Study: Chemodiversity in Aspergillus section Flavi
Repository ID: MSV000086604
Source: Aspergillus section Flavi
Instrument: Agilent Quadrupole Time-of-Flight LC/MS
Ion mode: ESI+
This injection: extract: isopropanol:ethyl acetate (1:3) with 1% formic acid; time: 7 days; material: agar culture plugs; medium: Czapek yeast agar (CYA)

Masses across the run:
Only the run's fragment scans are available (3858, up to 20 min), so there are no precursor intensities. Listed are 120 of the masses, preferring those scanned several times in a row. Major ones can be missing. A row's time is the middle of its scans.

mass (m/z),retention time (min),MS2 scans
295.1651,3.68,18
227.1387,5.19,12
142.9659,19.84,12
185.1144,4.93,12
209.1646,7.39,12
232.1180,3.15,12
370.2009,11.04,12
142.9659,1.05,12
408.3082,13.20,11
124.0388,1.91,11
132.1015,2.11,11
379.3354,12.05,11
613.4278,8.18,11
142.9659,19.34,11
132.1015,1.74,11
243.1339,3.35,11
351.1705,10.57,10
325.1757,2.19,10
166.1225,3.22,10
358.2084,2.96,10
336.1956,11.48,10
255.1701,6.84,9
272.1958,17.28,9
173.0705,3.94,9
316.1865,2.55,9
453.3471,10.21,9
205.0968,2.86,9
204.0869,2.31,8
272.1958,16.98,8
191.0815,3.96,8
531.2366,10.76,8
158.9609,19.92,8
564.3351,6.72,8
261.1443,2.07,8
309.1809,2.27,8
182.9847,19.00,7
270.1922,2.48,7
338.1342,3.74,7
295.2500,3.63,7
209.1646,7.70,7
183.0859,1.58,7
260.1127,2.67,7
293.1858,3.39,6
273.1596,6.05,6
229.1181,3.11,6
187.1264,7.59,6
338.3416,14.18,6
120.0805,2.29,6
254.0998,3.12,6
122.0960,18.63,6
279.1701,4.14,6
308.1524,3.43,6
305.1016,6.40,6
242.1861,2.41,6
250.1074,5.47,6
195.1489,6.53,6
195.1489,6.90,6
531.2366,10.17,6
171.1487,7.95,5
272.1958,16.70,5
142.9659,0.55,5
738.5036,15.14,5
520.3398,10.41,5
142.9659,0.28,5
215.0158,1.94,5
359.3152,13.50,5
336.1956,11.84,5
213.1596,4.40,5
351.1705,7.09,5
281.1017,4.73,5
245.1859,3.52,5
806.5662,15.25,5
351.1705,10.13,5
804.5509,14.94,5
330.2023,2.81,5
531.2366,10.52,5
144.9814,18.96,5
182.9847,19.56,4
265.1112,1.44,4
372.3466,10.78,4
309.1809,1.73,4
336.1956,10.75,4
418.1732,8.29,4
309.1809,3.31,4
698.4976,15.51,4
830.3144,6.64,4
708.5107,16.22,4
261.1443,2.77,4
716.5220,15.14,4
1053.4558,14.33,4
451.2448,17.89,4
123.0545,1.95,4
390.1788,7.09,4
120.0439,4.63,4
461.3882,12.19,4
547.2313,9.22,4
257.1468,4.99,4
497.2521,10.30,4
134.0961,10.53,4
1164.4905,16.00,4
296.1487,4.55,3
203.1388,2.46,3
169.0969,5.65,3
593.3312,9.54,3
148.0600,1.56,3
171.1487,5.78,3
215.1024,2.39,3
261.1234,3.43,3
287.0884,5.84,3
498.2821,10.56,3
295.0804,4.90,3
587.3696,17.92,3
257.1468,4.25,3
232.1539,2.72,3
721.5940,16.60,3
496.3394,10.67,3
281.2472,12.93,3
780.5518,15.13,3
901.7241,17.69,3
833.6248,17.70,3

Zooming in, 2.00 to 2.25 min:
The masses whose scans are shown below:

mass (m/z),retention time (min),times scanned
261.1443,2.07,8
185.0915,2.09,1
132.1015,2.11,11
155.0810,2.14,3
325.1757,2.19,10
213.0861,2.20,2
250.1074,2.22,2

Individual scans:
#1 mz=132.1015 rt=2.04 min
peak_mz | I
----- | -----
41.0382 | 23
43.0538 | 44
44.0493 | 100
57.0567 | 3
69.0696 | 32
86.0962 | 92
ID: Losses from the precursor: CH2O2 to 86.0962, C3H9NO2 to 41.0382. Tentatively Isoleucine, CCC(C)C(N)C(=O)O or a related isomer (C6H13NO2, [M+H]+). Confidence 0.66.

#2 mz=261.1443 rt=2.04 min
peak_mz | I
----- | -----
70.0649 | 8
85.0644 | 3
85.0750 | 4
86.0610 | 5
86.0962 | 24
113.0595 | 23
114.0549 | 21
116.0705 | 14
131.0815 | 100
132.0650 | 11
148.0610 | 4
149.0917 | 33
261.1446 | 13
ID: Likely CC(=CC(=O)N(O)CCCC(N)C(=O)O)CCO (C11H20N2O5, [M+H]+). Confidence 0.77. Class: Carboxylic acids and derivatives.
Structure candidates for C11H20N2O5 [M+H]+, most likely first: CC(=CC(=O)N(O)CCCC(N)C(=O)O)CCO (0.77) | none of these (0.23)

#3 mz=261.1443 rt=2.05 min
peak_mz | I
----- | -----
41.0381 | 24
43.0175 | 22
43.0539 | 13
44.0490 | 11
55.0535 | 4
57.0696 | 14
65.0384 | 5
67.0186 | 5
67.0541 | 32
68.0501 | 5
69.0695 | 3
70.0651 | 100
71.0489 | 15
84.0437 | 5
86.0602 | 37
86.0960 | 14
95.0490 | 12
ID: [M+H]+ of C11H20N2O5; best candidate, uncertain: CC(=CC(=O)N(O)CCCC(N)C(=O)O)CCO. Confidence 0.67.
Structure candidates for C11H20N2O5 [M+H]+, most likely first: CC(=CC(=O)N(O)CCCC(N)C(=O)O)CCO (0.67) | none of these (0.33)

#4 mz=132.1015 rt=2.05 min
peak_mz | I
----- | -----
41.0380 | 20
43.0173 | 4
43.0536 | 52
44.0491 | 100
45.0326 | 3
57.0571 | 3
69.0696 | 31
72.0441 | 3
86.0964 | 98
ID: Losses from the precursor: CH2O2 to 86.0964, C3H9NO2 to 41.0380. Tentatively Isoleucine, CCC(C)C(N)C(=O)O or a related isomer (C6H13NO2, [M+H]+). Confidence 0.66.

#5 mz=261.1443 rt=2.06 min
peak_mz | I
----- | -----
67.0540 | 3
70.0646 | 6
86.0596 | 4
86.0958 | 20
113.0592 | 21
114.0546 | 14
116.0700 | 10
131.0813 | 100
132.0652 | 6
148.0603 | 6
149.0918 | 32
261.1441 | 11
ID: Likely CC(=CC(=O)N(O)CCCC(N)C(=O)O)CCO (C11H20N2O5, [M+H]+). Confidence 0.76.
Structure candidates for C11H20N2O5 [M+H]+, most likely first: CC(=CC(=O)N(O)CCCC(N)C(=O)O)CCO (0.76) | none of these (0.24)

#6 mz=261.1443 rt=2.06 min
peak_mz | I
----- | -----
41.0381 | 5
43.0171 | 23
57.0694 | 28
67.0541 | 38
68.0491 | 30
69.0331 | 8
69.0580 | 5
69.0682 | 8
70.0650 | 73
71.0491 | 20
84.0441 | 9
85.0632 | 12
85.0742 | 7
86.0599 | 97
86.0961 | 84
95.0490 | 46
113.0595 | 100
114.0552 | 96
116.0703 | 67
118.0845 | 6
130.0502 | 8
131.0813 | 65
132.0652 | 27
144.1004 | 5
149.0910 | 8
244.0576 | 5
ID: Likely CC(=CC(=O)N(O)CCCC(N)C(=O)O)CCO (C11H20N2O5, [M+H]+). Confidence 0.76.
Structure candidates for C11H20N2O5 [M+H]+, most likely first: CC(=CC(=O)N(O)CCCC(N)C(=O)O)CCO (0.76) | none of these (0.24)

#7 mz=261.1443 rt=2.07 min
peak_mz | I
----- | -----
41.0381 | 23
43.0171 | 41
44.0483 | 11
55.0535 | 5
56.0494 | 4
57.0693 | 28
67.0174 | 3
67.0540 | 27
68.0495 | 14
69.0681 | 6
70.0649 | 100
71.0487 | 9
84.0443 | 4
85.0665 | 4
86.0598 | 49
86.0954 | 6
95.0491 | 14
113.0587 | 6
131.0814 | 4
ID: [M+H]+ of C11H20N2O5; best candidate, uncertain: CC(=CC(=O)N(O)CCCC(N)C(=O)O)CCO. Confidence 0.67.
Structure candidates for C11H20N2O5 [M+H]+, most likely first: CC(=CC(=O)N(O)CCCC(N)C(=O)O)CCO (0.67) | none of these (0.33)

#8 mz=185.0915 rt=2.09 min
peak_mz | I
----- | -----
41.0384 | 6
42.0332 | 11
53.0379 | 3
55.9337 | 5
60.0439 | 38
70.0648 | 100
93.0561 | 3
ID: C8H13N2O3+; most likely C8H12N2O3 as [M+H]+. No structure assigned. Confidence 0.97. Class: Carboxylic acids and derivatives.

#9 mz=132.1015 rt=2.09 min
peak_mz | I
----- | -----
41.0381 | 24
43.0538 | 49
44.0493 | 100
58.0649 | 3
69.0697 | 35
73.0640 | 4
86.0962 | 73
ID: Losses from the precursor: CH2O2 to 86.0962, C3H9NO2 to 41.0381. Tentatively Isoleucine, CCC(C)C(N)C(=O)O or a related isomer (C6H13NO2, [M+H]+). Confidence 0.66.

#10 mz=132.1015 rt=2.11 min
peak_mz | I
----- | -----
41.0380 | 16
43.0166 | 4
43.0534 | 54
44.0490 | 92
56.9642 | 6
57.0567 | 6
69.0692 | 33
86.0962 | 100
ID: Losses from the precursor: CH2O2 to 86.0962, C3H9NO2 to 41.0380. Tentatively Isoleucine, CCC(C)C(N)C(=O)O or a related isomer (C6H13NO2, [M+H]+). Confidence 0.66. Class: Carboxylic acids and derivatives.

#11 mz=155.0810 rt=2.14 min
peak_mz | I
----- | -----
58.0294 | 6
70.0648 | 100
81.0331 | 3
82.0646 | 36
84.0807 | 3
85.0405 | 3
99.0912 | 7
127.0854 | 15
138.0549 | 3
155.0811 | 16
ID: Losses from the precursor: CO to 127.0854. [M+H]+ of C7H10N2O2; probably Cyclo-prolylglycine, O=C1NCC(=O)N2CCCC12 or a near isomer. Confidence 0.88. Class: Carboxylic acids and derivatives.

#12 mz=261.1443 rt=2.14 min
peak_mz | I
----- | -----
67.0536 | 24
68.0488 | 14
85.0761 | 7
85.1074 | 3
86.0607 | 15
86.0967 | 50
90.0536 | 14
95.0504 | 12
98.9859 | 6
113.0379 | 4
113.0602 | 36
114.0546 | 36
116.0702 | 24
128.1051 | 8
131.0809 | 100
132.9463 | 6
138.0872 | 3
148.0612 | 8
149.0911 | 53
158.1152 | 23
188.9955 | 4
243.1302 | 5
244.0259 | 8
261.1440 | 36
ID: Likely CC(=CC(=O)N(O)CCCC(N)C(=O)O)CCO (C11H20N2O5, [M+H]+). Confidence 0.74.
Structure candidates for C11H20N2O5 [M+H]+, most likely first: CC(=CC(=O)N(O)CCCC(N)C(=O)O)CCO (0.74) | none of these (0.26)

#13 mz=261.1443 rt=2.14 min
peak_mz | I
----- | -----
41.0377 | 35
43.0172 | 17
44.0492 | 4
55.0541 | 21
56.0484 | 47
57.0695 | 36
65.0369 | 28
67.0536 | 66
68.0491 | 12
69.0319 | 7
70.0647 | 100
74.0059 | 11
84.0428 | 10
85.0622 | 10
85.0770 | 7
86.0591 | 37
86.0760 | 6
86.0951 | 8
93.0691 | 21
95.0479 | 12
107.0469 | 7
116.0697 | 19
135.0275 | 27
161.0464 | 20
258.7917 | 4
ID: [M+H]+ of C11H20N2O5; best candidate, uncertain: CC(=CC(=O)N(O)CCCC(N)C(=O)O)CCO. Confidence 0.64. Class: Carboxylic acids and derivatives.
Structure candidates for C11H20N2O5 [M+H]+, most likely first: CC(=CC(=O)N(O)CCCC(N)C(=O)O)CCO (0.64) | none of these (0.36)

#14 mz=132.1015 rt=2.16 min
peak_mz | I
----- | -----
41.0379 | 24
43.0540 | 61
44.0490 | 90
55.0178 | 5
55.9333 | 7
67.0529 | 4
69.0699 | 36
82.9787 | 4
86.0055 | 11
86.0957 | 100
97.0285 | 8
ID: Losses from the precursor: CH2O2 to 86.0957, C3H9NO2 to 41.0379. Tentatively Isoleucine, CCC(C)C(N)C(=O)O or a related isomer (C6H13NO2, [M+H]+). Confidence 0.65.

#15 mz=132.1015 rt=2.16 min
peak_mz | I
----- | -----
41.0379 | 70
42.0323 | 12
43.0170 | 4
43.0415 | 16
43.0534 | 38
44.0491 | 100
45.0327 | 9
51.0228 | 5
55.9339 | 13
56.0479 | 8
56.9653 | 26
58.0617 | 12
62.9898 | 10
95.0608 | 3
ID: Losses from the precursor: C3H9NO2 to 41.0379. Tentatively Leucine, CC(C)CC(N)C(=O)O or a related isomer (C6H13NO2, [M+H]+). Confidence 0.70. Class: Carboxylic acids and derivatives.

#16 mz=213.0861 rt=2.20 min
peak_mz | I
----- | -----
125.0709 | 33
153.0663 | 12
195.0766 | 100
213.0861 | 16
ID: Tentatively O=C(O)CC1NC(=O)C2CCCN2C1=O or a related isomer (C9H12N2O4, [M+H]+). Confidence 0.57.

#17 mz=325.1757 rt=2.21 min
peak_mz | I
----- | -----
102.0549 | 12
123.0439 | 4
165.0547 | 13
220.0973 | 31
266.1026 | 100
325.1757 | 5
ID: C16H25N2O5+; most likely C16H25N2O5 as [M]+. No structure assigned. Confidence 0.97.
Structure candidates for C16H25N2O5 [M]+, most likely first: C[N+](C)(C)CC(O)CC(=O)NC(Cc1ccc(O)cc1)C(=O)O (in silico) (0.22) | none of these (0.78)

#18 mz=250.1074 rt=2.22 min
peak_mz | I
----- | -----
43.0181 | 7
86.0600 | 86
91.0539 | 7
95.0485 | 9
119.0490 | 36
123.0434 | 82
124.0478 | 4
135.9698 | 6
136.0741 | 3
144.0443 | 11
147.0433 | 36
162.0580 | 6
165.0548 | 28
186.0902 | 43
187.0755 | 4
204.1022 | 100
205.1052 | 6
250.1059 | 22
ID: The ion is C13H16NO4+. Confidence 0.98.

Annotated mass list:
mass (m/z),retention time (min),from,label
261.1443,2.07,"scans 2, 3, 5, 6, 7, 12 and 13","likely CC(=CC(=O)N(O)CCCC(N)C(=O)O)CCO, C11H20N2O5 [M+H]+"
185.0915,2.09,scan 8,probably C8H12N2O3 [M+H]+
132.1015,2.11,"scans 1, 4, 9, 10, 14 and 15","tentatively Isoleucine or an isomer, C6H13NO2 [M+H]+"
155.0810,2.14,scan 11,"likely Cyclo-prolylglycine or an isomer, C7H10N2O2 [M+H]+"
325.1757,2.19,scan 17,probably C16H25N2O5 [M]+
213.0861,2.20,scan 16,"tentatively O=C(O)CC1NC(=O)C2CCCN2C1=O or an isomer, C9H12N2O4 [M+H]+"
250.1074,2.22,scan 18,C13H16NO4+